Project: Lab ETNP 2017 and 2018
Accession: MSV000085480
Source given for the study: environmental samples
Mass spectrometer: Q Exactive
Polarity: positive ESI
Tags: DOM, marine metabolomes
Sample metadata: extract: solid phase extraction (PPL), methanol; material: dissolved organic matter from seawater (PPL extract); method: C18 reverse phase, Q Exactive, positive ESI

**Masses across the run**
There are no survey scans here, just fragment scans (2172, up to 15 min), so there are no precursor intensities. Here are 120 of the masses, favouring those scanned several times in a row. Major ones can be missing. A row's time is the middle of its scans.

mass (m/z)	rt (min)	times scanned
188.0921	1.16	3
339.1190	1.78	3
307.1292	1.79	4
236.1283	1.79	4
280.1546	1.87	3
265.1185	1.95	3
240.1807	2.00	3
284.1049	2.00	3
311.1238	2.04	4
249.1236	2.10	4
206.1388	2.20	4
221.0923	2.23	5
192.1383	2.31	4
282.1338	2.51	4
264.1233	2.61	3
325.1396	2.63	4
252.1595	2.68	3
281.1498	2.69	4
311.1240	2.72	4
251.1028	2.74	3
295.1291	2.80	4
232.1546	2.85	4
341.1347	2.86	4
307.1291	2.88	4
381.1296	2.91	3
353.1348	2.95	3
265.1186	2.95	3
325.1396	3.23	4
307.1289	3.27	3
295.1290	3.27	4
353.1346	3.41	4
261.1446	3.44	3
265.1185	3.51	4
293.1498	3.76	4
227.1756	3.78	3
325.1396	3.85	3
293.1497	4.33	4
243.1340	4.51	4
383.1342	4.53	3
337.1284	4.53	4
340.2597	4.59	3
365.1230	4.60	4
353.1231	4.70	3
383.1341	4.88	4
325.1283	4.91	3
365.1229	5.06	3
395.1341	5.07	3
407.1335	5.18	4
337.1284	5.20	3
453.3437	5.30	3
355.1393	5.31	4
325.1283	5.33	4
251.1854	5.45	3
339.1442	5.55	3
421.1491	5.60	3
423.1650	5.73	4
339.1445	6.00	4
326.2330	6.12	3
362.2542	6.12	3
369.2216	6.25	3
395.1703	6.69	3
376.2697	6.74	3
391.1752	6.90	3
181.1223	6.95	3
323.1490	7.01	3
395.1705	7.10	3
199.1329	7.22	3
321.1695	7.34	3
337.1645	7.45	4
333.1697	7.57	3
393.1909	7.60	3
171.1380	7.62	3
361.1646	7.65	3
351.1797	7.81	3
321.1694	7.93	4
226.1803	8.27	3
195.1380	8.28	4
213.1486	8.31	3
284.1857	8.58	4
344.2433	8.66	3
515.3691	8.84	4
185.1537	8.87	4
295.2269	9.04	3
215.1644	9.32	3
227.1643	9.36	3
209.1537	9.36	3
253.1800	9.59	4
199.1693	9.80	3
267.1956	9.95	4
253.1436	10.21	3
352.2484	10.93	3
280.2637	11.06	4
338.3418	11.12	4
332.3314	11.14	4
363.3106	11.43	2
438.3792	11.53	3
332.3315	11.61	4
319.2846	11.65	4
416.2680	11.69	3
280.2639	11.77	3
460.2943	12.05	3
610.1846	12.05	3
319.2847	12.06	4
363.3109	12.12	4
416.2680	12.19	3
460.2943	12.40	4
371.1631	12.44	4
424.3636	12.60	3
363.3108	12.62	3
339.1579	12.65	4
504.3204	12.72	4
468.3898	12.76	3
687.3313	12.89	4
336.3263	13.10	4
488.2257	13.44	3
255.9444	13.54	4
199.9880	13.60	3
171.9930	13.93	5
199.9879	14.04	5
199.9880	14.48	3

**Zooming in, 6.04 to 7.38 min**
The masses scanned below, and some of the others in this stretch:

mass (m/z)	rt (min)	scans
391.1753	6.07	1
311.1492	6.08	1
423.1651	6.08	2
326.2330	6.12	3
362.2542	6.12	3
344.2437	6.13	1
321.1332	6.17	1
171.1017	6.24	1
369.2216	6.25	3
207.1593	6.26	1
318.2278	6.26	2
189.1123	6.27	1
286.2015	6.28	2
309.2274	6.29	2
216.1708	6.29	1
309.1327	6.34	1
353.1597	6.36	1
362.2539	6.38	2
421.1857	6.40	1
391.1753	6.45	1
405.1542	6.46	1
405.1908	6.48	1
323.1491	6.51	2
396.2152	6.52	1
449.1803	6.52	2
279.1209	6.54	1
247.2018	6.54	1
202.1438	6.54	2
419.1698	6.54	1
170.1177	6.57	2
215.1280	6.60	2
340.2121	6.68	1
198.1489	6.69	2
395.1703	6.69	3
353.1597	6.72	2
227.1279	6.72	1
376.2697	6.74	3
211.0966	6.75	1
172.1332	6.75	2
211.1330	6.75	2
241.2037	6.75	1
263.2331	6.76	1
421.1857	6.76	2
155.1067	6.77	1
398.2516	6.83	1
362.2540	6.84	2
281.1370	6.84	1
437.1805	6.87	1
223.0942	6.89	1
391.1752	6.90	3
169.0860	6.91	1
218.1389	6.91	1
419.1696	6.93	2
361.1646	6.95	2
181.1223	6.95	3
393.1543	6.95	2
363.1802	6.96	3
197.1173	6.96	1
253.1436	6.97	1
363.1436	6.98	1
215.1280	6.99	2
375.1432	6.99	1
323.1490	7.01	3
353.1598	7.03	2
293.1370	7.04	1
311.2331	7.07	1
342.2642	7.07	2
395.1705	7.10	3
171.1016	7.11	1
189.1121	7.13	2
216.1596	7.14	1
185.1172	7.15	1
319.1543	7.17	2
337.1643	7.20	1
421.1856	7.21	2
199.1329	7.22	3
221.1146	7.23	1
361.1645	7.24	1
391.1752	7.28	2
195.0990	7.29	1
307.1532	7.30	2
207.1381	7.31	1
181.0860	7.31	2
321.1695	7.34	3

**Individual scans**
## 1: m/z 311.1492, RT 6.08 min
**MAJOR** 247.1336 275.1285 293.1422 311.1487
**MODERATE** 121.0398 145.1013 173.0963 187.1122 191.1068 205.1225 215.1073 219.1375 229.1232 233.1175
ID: Ion C16H23O6+, likely [M+H]+ of C16H22O6; structure open. Estimated probability 0.93.
Peaks:
m/z 145.1013 C11H13+ (C5H10O6 lost)
m/z 173.0963 C12H13O+ (C4H10O5 lost)
m/z 187.1122 C13H15O+ (C3H8O5 lost)
m/z 191.1068 C12H15O2+ (C4H8O4 lost)
m/z 205.1225 C13H17O2+ (C3H6O4 lost)
m/z 215.1073 C14H15O2+
m/z 219.1375 C14H19O2+ (C2H4O4 lost)
m/z 229.1232 C15H17O2+
m/z 233.1175 C14H17O3+ (C2H6O3 lost)
m/z 247.1336 C15H19O3+ (CH2O2 + H2O lost)
m/z 275.1285 C16H19O4+ (2 H2O lost)
m/z 311.1487 C16H23O6+ precursor

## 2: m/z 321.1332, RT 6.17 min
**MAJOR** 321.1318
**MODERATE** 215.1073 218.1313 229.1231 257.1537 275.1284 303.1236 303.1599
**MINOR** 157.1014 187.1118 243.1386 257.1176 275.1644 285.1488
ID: Ion C17H21O6+, likely [M+H]+ of C17H20O6; structure open. Estimated probability 0.88.
Peaks:
m/z 157.1014 C12H13+ (C5H8O6 lost)
m/z 187.1118 C13H15O+ (C4H6O5 lost)
m/z 215.1073 C14H15O2+ (C3H6O4 lost)
m/z 218.1313 C14H18O2+•
m/z 229.1231 C15H17O2+ (C2H4O4 lost)
m/z 243.1386 C16H19O2+ (CH2O4 lost)
m/z 257.1176 C16H17O3+ (CH2O2 + H2O lost)
m/z 275.1284 C16H19O4+ (CH2O2 lost)
m/z 303.1236 C17H19O5+ (H2O lost)
m/z 321.1318 C17H21O6+ precursor

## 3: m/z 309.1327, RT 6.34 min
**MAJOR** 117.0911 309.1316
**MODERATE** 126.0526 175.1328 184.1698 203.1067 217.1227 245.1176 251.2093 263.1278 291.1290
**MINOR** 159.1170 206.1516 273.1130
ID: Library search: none. Formula candidates: C16H21O6+ 0.45. Mass differences fit CH2O2 to 263.1278, CH2O2 + H2O to 245.1176. Low-mass fragments fit 159.1170 C12H15+, 117.0911 C6H13O2+.

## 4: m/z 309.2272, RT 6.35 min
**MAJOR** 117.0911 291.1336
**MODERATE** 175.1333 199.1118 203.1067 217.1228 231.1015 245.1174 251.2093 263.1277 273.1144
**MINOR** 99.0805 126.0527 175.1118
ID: Ion C15H33O6+, likely [M+H]+ of C15H32O6; structure open.

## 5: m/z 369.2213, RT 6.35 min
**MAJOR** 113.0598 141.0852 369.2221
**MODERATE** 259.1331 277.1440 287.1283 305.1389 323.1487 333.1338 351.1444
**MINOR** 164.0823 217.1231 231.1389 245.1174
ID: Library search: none. Formula: undetermined. Low-mass fragments fit 113.0598 C6H9O2+.

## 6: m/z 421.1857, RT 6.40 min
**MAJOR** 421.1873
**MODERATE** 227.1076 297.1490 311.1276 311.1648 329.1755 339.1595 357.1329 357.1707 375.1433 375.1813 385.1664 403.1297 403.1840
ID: Ion C22H29O8+, likely [M+H]+ of C22H28O8; structure open. Estimated probability 0.89.
Peaks:
m/z 227.1076 C15H15O2+ (C7H14O6 lost)
m/z 297.1490 C19H21O3+ (C3H8O5 lost)
m/z 311.1276 C19H19O4+
m/z 311.1648 C20H23O3+ (C2H6O5 lost)
m/z 329.1755 C20H25O4+ (C2H4O4 lost)
m/z 339.1595 C21H23O4+
m/z 357.1329 C20H21O6+
m/z 357.1707 C21H25O5+ (CH2O2 + H2O lost)
m/z 375.1433 C20H23O7+ (C2H6O lost)
m/z 375.1813 C21H27O6+ (CH2O2 lost)
m/z 421.1873 C22H29O8+ precursor

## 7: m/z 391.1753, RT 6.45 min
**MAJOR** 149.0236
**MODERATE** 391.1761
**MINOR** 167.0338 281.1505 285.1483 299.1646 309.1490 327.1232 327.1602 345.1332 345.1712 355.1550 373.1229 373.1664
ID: Ion C21H27O7+, likely [M+H]+ of C21H26O7; structure open. Estimated probability 0.77.
Candidates for C21H26O7 [M+H]+, with the chance of each:
Salvinorin B, COC(=O)C1CC(O)C(=O)C2C1(C)CCC1C(=O)OC(c3ccoc3)CC12C, p=0.24
C=C1CC23CC1(O)CCC2C12C=COC(O1)C(C)(C(=O)OC)C2C3C(=O)OC, p=0.10
CCOC(=O)C1CC(O)CC2C1C1CC3(OC(c4ccoc4)CC23C)C(=O)O1, p=0.06
other, p=0.60
Peaks:
m/z 149.0236 C8H5O3+
m/z 167.0338 C8H7O4+
m/z 285.1483 C18H21O3+ (C3H6O4 lost)
m/z 299.1646 C19H23O3+ (C2H4O4 lost)
m/z 309.1490 C20H21O3+
m/z 327.1232 C19H19O5+
m/z 327.1602 C20H23O4+ (CH2O2 + H2O lost)
m/z 345.1332 C19H21O6+ (C2H6O lost)
m/z 355.1550 C21H23O5+ (2 H2O lost)
m/z 391.1761 C21H27O7+ precursor

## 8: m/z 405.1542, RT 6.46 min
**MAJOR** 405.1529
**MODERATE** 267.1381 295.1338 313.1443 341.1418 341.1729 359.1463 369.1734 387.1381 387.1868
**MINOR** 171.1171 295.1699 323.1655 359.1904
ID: Ion formula probably C21H25O8+. This ion alone may not settle the call. Estimated probability 0.90.
Peaks:
m/z 171.1171 C13H15+
m/z 267.1381 C18H19O2+ (C3H6O6 lost)
m/z 295.1338 C19H19O3+ (C2H6O5 lost)
m/z 313.1443 C19H21O4+ (C2H4O4 lost)
m/z 405.1529 C21H25O8+ precursor

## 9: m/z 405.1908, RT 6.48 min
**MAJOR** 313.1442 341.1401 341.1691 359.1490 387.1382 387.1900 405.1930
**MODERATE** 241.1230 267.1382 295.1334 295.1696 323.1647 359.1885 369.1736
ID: Ion formula probably C22H29O7+. Estimated probability 0.69.
Peaks:
m/z 241.1230 C16H17O2+ (C6H12O5 lost)
m/z 267.1382 C18H19O2+ (C4H10O5 lost)
m/z 295.1334 C19H19O3+
m/z 295.1696 C20H23O2+ (C2H6O5 lost)
m/z 313.1442 C19H21O4+ (C3H8O3 lost)
m/z 323.1647 C21H23O3+
m/z 359.1490 C20H23O6+ (C2H6O lost)
m/z 405.1930 C22H29O7+ precursor

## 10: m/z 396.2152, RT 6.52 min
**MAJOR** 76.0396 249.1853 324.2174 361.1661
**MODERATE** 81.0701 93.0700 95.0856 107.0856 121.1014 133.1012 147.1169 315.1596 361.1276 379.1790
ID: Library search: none. Formula: undetermined. Low-mass fragments fit 147.1169 C11H15+, 133.1012 C10H13+, 121.1014 C9H13+, 107.0856 C8H11+, 95.0856 C7H11+, 93.0700 C7H9+, 81.0701 C6H9+, 76.0396 C2H6NO2+.

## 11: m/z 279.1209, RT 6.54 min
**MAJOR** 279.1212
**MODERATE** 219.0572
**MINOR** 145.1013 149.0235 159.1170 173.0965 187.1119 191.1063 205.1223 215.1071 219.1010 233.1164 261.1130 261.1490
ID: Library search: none. Formula: undetermined. Mass differences fit CH2O2 to 233.1164, C2H4O2 to 219.1010. Low-mass fragments fit 159.1170 C12H15+, 145.1013 C11H13+.

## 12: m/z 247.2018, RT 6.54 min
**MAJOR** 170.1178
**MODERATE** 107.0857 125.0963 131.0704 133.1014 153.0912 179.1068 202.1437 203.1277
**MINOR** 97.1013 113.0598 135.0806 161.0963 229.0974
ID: Ion formula probably C12H27N2O3+. Estimated probability 0.63.
Peaks:
m/z 97.1013 C7H13+ (C5H14N2O3 lost)
m/z 107.0857 C8H11+
m/z 113.0598 C6H9O2+
m/z 125.0963 C8H13O+
m/z 131.0704 C6H11O3+ (C6H16N2 lost)
m/z 133.1014 C10H13+
m/z 135.0806 C9H11O+
m/z 170.1178 C9H16NO2+
m/z 202.1437 C10H20NO3+ (C2H7N lost)

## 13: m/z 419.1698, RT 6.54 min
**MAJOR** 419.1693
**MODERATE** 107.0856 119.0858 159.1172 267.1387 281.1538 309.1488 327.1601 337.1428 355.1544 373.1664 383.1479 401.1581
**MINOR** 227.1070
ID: Composition C22H27O8+; not identified further. Estimated probability 0.99.
Peaks:
m/z 107.0856 C8H11+
m/z 119.0858 C9H11+
m/z 159.1172 C12H15+
m/z 227.1070 C15H15O2+ (C7H12O6 lost)
m/z 267.1387 C18H19O2+ (C4H8O6 lost)
m/z 281.1538 C19H21O2+ (C3H6O6 lost)
m/z 309.1488 C20H21O3+ (C2H6O5 lost)
m/z 327.1601 C20H23O4+ (C2H4O4 lost)
m/z 337.1428 C21H21O4+
m/z 355.1544 C21H23O5+ (CH2O2 + H2O lost)
m/z 419.1693 C22H27O8+ precursor

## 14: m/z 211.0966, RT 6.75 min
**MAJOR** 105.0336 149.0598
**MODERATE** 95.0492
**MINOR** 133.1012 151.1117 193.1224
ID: [M+H]+ of C11H14O4; a weak lead is 2-(2-Hydroxyethoxy)ethyl benzoate, O=C(OCCOCCO)c1ccccc1 or something close to it. Estimated probability 0.51.
Candidates for C11H14O4 [M+H]+, with the chance of each:
2-(2-Hydroxyethoxy)ethyl benzoate, O=C(OCCOCCO)c1ccccc1, p=0.33
other, p=0.67
Peaks:
m/z 95.0492 C6H7O+ (C5H8O3 lost)
m/z 105.0336 C7H5O+ (C4H10O3 lost)
m/z 133.1012 C10H13+ (CH2O4 lost)
m/z 149.0598 C9H9O2+ (C2H6O2 lost)

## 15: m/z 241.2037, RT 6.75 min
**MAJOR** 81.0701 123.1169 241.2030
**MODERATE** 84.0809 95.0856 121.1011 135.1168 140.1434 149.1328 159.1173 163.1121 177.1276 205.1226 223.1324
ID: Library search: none. Formula: undetermined. Low-mass fragments fit 140.1434 C9H18N+, 84.0809 C5H10N+. Commonly read as 84.0809 (lysine or pipecolate immonium), though other structures fit.

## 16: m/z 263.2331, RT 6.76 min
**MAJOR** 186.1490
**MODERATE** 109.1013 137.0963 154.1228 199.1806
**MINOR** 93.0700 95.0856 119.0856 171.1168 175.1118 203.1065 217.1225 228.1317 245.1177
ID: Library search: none. Formula candidates: C13H31N2O3+ 0.22.

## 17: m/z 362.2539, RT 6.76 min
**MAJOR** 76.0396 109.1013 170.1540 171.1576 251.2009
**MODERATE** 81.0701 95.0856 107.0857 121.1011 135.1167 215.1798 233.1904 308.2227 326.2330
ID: Ion C18H36NO6+, likely [M+H]+ of C18H35NO6; structure open. Estimated probability 0.77.
Candidates for C18H35NO6 [M+H]+, with the chance of each:
O=C(O)CNC(=O)CCCCCCCC(O)C(O)CCCCCCO (in silico), p=0.16
other, p=0.84
Peaks:
m/z 76.0396 C2H6NO2+
m/z 81.0701 C6H9+
m/z 95.0856 C7H11+
m/z 107.0857 C8H11+
m/z 109.1013 C8H13+
m/z 121.1011 C9H13+
m/z 135.1167 C10H15+
m/z 170.1540 C10H20NO+ (C8H16O5 lost)
m/z 215.1798 C16H23+
m/z 233.1904 C16H25O+
m/z 251.2009 C16H27O2+
m/z 308.2227 C18H30NO3+ (3 H2O lost)
m/z 326.2330 C18H32NO4+ (2 H2O lost)

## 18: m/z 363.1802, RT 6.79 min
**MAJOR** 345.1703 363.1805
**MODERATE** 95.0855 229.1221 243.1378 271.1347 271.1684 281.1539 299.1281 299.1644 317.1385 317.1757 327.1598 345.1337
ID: Ion C20H27O6+, likely [M+H]+ of C20H26O6; structure open. Estimated probability 0.90.
Peaks:
m/z 95.0855 C7H11+
m/z 229.1221 C15H17O2+ (C5H10O4 lost)
m/z 243.1378 C16H19O2+ (C4H8O4 lost)
m/z 281.1539 C19H21O2+
m/z 299.1281 C18H19O4+
m/z 299.1644 C19H23O3+ (CH2O2 + H2O lost)
m/z 317.1385 C18H21O5+ (C2H6O lost)
m/z 317.1757 C19H25O4+ (CH2O2 lost)
m/z 327.1598 C20H23O4+ (2 H2O lost)
m/z 345.1703 C20H25O5+ (H2O lost)
m/z 363.1805 C20H27O6+ precursor

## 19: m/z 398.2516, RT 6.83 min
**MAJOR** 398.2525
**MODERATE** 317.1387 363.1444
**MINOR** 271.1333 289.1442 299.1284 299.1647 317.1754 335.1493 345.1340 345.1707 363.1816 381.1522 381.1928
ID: Composition C19H37NNaO6+; not identified further. This ion alone may not settle the call.

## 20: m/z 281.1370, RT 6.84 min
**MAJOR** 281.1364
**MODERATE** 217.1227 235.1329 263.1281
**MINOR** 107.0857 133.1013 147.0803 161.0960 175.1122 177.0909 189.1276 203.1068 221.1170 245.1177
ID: Ion formula probably C13H22NaO5+. This ion alone may not settle the call. Estimated probability 0.89.
Peaks:
m/z 107.0857 C8H11+ (C5H11NaO5 lost)
m/z 133.1013 C10H13+
m/z 147.0803 C10H11O+
m/z 161.0960 C11H13O+
m/z 175.1122 C12H15O+
m/z 177.0909 C11H13O2+
m/z 189.1276 C13H17O+
m/z 203.1068 C13H15O2+
m/z 221.1170 C13H17O3+
m/z 281.1364 C13H22NaO5+ precursor

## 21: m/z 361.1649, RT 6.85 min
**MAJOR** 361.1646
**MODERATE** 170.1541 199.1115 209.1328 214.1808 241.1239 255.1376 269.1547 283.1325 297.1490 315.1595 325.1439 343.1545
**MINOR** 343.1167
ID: Ion C20H25O6+, likely [M+H]+ of C20H24O6; structure open. Estimated probability 0.81.
Peaks:
m/z 199.1115 C14H15O+ (C6H10O5 lost)
m/z 209.1328 C16H17+ (C4H8O6 lost)
m/z 255.1376 C17H19O2+ (C3H6O4 lost)
m/z 269.1547 C18H21O2+ (C2H4O4 lost)
m/z 283.1325 C18H19O3+ (C2H6O3 lost)
m/z 297.1490 C19H21O3+ (CH2O2 + H2O lost)
m/z 315.1595 C19H23O4+ (CH2O2 lost)
m/z 325.1439 C20H21O4+ (2 H2O lost)
m/z 343.1545 C20H23O5+ (H2O lost)
m/z 361.1646 C20H25O6+ precursor

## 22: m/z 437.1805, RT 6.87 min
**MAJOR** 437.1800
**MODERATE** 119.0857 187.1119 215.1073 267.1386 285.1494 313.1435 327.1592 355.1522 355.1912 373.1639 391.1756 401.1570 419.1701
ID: Ion C22H29O9+, likely [M+H]+ of C22H28O9; structure open. Estimated probability 0.83.
Peaks:
m/z 119.0857 C9H11+
m/z 187.1119 C13H15O+
m/z 215.1073 C14H15O2+
m/z 267.1386 C18H19O2+ (C4H10O7 lost)
m/z 285.1494 C18H21O3+ (C4H8O6 lost)
m/z 313.1435 C19H21O4+ (C3H8O5 lost)
m/z 327.1592 C20H23O4+ (C2H6O5 lost)
m/z 373.1639 C21H25O6+ (CH2O2 + H2O lost)
m/z 391.1756 C21H27O7+ (CH2O2 lost)
m/z 419.1701 C22H27O8+ (H2O lost)
m/z 437.1800 C22H29O9+ precursor

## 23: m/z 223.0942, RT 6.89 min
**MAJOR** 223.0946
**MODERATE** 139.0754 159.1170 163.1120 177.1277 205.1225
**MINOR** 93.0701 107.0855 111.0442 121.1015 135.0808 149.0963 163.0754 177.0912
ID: Ion formula probably C10H16NaO4+. Estimated probability 0.59.
Peaks:
m/z 93.0701 C7H9+ (C3H7NaO4 lost)
m/z 107.0855 C8H11+ (C2H5NaO4 lost)
m/z 111.0442 C6H7O2+ (C4H9NaO2 lost)
m/z 121.1015 C9H13+ (CH3NaO4 lost)
m/z 135.0808 C9H11O+
m/z 139.0754 C8H11O2+ (C2H5NaO2 lost)
m/z 149.0963 C10H13O+
m/z 163.0754 C10H11O2+
m/z 223.0946 C10H16NaO4+ precursor

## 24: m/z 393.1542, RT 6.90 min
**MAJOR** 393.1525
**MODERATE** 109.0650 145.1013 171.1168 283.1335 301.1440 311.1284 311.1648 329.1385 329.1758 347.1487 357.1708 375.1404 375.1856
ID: Ion C20H25O8+, likely [M+H]+ of C20H24O8; structure open. Estimated probability 0.90.
Peaks:
m/z 109.0650 C7H9O+
m/z 145.1013 C11H13+
m/z 171.1168 C13H15+
m/z 283.1335 C18H19O3+ (C2H6O5 lost)
m/z 301.1440 C18H21O4+ (C2H4O4 lost)
m/z 311.1284 C19H19O4+
m/z 329.1385 C19H21O5+ (CH2O2 + H2O lost)
m/z 347.1487 C19H23O6+ (CH2O2 lost)
m/z 393.1525 C20H25O8+ precursor

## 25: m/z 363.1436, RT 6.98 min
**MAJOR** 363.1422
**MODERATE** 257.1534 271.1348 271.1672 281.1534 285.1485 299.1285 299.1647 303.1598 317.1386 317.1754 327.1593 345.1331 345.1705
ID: Ion C19H23O7+, likely [M+H]+ of C19H22O7; structure open. Estimated probability 0.88.
Peaks:
m/z 257.1534 C17H21O2+ (C2H2O5 lost)
m/z 285.1485 C18H21O3+ (CH2O4 lost)
m/z 299.1285 C18H19O4+ (CH2O2 + H2O lost)
m/z 317.1386 C18H21O5+ (CH2O2 lost)
m/z 345.1331 C19H21O6+ (H2O lost)
m/z 363.1422 C19H23O7+ precursor

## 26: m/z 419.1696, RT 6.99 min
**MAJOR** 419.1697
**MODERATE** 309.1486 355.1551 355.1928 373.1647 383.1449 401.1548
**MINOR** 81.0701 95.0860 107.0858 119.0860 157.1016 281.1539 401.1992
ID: Appears at about the same time as scan 22, and the two masses fit one molecule, C22H28O9, as [M+H]+ there and [M+H-H2O]+ here. That would make the ion C22H27O8+.
Peaks:
m/z 81.0701 C6H9+
m/z 95.0860 C7H11+
m/z 107.0858 C8H11+
m/z 119.0860 C9H11+
m/z 157.1016 C12H13+
m/z 281.1539 C19H21O2+ (C3H6O6 lost)
m/z 309.1486 C20H21O3+ (C2H6O5 lost)
m/z 355.1551 C21H23O5+ (CH2O2 + H2O lost)
m/z 373.1647 C21H25O6+ (CH2O2 lost)
m/z 419.1697 C22H27O8+ precursor

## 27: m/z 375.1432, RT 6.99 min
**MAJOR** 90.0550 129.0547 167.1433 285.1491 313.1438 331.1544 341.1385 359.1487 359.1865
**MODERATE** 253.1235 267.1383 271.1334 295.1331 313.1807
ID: Ion formula probably C20H23O7+. This ion alone may not settle the call. Estimated probability 0.63.
Peaks:
m/z 129.0547 C6H9O3+
m/z 253.1235 C17H17O2+ (C3H6O5 lost)
m/z 267.1383 C18H19O2+ (C2H4O5 lost)
m/z 271.1334 C17H19O3+ (C3H4O4 lost)
m/z 285.1491 C18H21O3+ (C2H2O4 lost)
m/z 295.1331 C19H19O3+ (CH4O4 lost)
m/z 313.1438 C19H21O4+ (CH2O3 lost)
m/z 331.1544 C19H23O5+ (CO2 lost)

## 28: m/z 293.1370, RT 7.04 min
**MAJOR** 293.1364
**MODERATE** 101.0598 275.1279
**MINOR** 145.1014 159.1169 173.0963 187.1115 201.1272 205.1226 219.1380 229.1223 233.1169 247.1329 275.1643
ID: Ion formula probably C14H22NaO5+. This ion alone may not settle the call. Estimated probability 0.74.
Peaks:
m/z 101.0598 C5H9O2+ (C9H13NaO3 lost)
m/z 145.1014 C11H13+
m/z 159.1169 C12H15+
m/z 173.0963 C12H13O+
m/z 187.1115 C13H15O+
m/z 201.1272 C14H17O+
m/z 205.1226 C13H17O2+
m/z 219.1380 C14H19O2+
m/z 233.1169 C14H17O3+
m/z 293.1364 C14H22NaO5+ precursor

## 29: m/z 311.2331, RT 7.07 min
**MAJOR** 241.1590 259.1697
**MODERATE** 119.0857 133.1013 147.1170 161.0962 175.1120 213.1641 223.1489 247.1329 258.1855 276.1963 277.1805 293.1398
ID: Ion formula probably C17H31N2O3+. This ion alone may not settle the call. Estimated probability 0.88.
Peaks:
m/z 119.0857 C9H11+ (C8H20N2O3 lost)
m/z 133.1013 C10H13+ (C7H18N2O3 lost)
m/z 147.1170 C11H15+ (C6H16N2O3 lost)
m/z 161.0962 C11H13O+
m/z 213.1641 C16H21+
m/z 258.1855 C17H24NO+ (2 H2O + NH3 lost)
m/z 276.1963 C17H26NO2+ (H2O + NH3 lost)

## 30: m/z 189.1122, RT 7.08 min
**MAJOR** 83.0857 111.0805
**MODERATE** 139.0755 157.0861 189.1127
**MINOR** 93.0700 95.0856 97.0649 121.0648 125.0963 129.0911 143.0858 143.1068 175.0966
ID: [M+H]+ of C9H16O4; a weak lead is Suberic acid monomethyl ester, COC(=O)CCCCCCC(=O)O or something close to it. Estimated probability 0.51.
Candidates for C9H16O4 [M+H]+, with the chance of each:
Suberic acid monomethyl ester, COC(=O)CCCCCCC(=O)O, p=0.35
Azelaic acid, O=C(O)CCCCCCCC(=O)O, p=0.10
other, p=0.55
Peaks:
m/z 83.0857 C6H11+ (C3H6O4 lost)
m/z 93.0700 C7H9+
m/z 111.0805 C7H11O+ (C2H6O3 lost)
m/z 121.0648 C8H9O+
m/z 129.0911 C7H13O2+ (C2H4O2 lost)
m/z 139.0755 C8H11O2+
m/z 143.1068 C8H15O2+ (CH2O2 lost)
m/z 157.0861 C8H13O3+ (CH4O lost)
m/z 189.1127 C9H17O4+ precursor

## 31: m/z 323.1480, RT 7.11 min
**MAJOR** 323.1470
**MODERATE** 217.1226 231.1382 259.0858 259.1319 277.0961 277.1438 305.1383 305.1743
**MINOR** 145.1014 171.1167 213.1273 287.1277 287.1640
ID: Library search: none. Formula: undetermined. Mass differences fit H2O to 305.1383, 2 H2O to 287.1277, CH2O2 + H2O to 259.1319. Low-mass fragments fit 171.1167 C13H15+, 145.1014 C11H13+.

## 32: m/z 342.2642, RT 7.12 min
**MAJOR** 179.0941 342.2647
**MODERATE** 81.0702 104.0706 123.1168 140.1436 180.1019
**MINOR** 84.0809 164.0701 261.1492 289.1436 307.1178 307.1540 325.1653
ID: Ion formula probably C19H36NO4+. Estimated probability 0.79.
Peaks:
m/z 81.0702 C6H9+
m/z 84.0809 C5H10N+
m/z 104.0706 C4H10NO2+
m/z 123.1168 C9H15+
m/z 140.1436 C9H18N+
m/z 164.0701 C9H10NO2+
m/z 179.0941 C10H13NO2+•
m/z 180.1019 C10H14NO2+
m/z 342.2647 C19H36NO4+ precursor

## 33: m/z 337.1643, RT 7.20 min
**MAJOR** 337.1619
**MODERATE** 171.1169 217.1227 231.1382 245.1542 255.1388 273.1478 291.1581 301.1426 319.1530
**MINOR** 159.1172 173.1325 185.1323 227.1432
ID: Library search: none. Formula: undetermined. Mass differences fit H2O to 319.1530, 2 H2O to 301.1426, CH2O2 to 291.1581, CH2O2 + H2O to 273.1478. Low-mass fragments fit 173.1325 C13H17+, 171.1169 C13H15+, 159.1172 C12H15+.

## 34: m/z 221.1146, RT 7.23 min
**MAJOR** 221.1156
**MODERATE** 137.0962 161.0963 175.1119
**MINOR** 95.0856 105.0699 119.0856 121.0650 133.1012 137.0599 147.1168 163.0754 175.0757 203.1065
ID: Ion C11H18NaO3+, likely [M+Na]+ of C11H18O3; structure open. Estimated probability 0.80.
Peaks:
m/z 95.0856 C7H11+ (C4H7NaO3 lost)
m/z 105.0699 C8H9+
m/z 119.0856 C9H11+
m/z 121.0650 C8H9O+
m/z 133.1012 C10H13+
m/z 137.0599 C8H9O2+
m/z 137.0962 C9H13O+ (C2H5NaO2 lost)
m/z 147.1168 C11H15+
m/z 161.0963 C11H13O+
m/z 221.1156 C11H18NaO3+ precursor

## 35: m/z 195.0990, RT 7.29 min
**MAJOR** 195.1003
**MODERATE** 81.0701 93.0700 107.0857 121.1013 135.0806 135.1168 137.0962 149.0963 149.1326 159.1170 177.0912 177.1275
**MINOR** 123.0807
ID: Ion formula probably C9H16NaO3+. Estimated probability 0.59.
Peaks:
m/z 81.0701 C6H9+ (C3H7NaO3 lost)
m/z 93.0700 C7H9+
m/z 107.0857 C8H11+
m/z 121.1013 C9H13+
m/z 123.0807 C8H11O+
m/z 135.0806 C9H11O+
m/z 137.0962 C9H13O+
m/z 195.1003 C9H16NaO3+ precursor

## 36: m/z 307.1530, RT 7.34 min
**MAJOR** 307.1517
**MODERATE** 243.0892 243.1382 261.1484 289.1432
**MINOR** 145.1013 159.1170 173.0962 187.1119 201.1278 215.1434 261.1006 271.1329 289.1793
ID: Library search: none. Formula: undetermined. Mass differences fit H2O to 289.1432, 2 H2O to 271.1329, CH2O2 to 261.1484. Low-mass fragments fit 159.1170 C12H15+, 145.1013 C11H13+.

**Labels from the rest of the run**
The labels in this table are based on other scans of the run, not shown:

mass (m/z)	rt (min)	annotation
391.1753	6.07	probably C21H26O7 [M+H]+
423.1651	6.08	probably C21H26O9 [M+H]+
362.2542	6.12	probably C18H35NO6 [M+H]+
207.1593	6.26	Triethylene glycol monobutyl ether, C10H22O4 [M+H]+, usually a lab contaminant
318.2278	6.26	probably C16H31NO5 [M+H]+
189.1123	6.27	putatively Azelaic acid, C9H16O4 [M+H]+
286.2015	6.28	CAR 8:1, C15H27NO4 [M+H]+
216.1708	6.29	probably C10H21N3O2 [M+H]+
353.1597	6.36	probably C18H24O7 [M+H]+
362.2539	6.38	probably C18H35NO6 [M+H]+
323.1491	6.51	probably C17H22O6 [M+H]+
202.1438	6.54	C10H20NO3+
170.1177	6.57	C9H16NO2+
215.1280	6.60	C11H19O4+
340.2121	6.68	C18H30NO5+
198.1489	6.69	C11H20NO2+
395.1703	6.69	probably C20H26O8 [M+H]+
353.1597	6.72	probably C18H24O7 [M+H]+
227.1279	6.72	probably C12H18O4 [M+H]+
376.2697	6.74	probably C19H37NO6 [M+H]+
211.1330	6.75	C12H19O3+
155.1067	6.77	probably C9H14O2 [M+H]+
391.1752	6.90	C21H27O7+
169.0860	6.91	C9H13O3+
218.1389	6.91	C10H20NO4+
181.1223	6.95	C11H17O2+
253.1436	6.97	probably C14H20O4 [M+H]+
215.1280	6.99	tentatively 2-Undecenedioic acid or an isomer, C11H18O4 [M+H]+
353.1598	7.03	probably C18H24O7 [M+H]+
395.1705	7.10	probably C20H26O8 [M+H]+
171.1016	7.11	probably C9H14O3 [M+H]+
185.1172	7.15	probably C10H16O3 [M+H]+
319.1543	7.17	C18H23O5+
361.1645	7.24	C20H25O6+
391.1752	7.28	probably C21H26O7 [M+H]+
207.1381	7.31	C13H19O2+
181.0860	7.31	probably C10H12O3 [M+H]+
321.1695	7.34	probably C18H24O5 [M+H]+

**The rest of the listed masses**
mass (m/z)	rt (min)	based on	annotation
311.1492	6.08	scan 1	probably C16H22O6 [M+H]+
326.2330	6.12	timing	probably [M+H-2H2O]+ of the molecule that gives 362.2542 (C18H35NO6)
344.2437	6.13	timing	probably [M+H-H2O]+ of the molecule that gives 362.2542 (C18H35NO6)
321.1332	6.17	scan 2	probably C17H20O6 [M+H]+
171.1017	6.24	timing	probably [M+H-H2O]+ of the molecule that gives 189.1123 (putatively Azelaic acid)
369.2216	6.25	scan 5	unassigned
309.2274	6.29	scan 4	probably C15H32O6 [M+H]+
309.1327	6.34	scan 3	unassigned
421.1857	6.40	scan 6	probably C22H28O8 [M+H]+
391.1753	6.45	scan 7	probably C21H26O7 [M+H]+
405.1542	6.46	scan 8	tentatively C21H25O8+
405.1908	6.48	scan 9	tentatively C22H29O7+
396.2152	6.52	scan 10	unassigned
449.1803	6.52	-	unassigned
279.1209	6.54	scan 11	unassigned
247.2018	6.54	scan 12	tentatively C12H27N2O3+
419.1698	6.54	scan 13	C22H27O8+
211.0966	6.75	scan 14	tentatively 2-(2-Hydroxyethoxy)ethyl benzoate or an isomer, C11H14O4 [M+H]+, usually a lab contaminant
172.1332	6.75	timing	probably [M+NH4]+ of the molecule that gives 155.1067 (C9H14O2)
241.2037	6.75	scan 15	unassigned
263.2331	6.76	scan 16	unassigned
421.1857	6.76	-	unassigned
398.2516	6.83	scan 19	probably C19H37NNaO6+
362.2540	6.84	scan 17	probably C18H35NO6 [M+H]+
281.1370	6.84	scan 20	tentatively C13H22NaO5+
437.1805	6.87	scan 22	probably C22H28O9 [M+H]+
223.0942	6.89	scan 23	tentatively C10H16NaO4+
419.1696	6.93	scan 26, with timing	probably [M+H-H2O]+ of the molecule that gives 437.1805 (C22H28O9)
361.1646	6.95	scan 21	probably C20H24O6 [M+H]+
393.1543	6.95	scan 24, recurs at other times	probably C20H24O8 [M+H]+ (perhaps background, or a peak's tail)
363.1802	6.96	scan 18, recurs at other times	probably C20H26O6 [M+H]+ (perhaps background, or a peak's tail)
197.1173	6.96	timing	probably [M+H-H2O]+ of the molecule that gives 215.1280 (tentatively 2-Undecenedioic acid or an isomer)
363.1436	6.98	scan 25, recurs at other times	probably C19H22O7 [M+H]+ (perhaps background, or a peak's tail)
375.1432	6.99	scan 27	tentatively C20H23O7+
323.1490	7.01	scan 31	unassigned
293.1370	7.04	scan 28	tentatively C14H22NaO5+
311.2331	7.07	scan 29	tentatively C17H31N2O3+
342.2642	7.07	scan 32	tentatively C19H36NO4+
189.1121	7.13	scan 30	tentatively Suberic acid monomethyl ester or an isomer, C9H16O4 [M+H]+
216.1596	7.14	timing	probably [M+NH4]+ of the molecule that gives 221.1146 (C11H18O3)
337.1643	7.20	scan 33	unassigned
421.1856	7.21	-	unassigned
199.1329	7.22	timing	probably [M+H]+ of the molecule that gives 221.1146 (C11H18O3)
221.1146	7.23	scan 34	probably C11H18O3 [M+Na]+
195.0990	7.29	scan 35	tentatively C9H16NaO3+
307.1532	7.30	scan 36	unassigned

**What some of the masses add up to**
- At 6.12 min, 3 masses probably come from one molecule, C18H35NO6: 362.2542 [M+H]+, 344.2437 [M+H-H2O]+ and 326.2330 [M+H-2H2O]+.
- At 6.27 min, 2 masses probably come from one molecule, putatively Azelaic acid (C9H16O4): 189.1123 [M+H]+ and 171.1017 [M+H-H2O]+.
- At 6.77 min, 2 masses probably come from one molecule, C9H14O2: 155.1067 [M+H]+ and 172.1332 [M+NH4]+.
- At 6.87 min, 2 masses probably come from one molecule, C22H28O9: 437.1805 [M+H]+ and 419.1696 [M+H-H2O]+.
- At 6.99 min, 2 masses probably come from one molecule, tentatively 2-Undecenedioic acid or an isomer (C11H18O4): 215.1280 [M+H]+ and 197.1173 [M+H-H2O]+.
- At 7.23 min, 3 masses probably come from one molecule, C11H18O3: 221.1146 [M+Na]+, 199.1329 [M+H]+ and 216.1596 [M+NH4]+.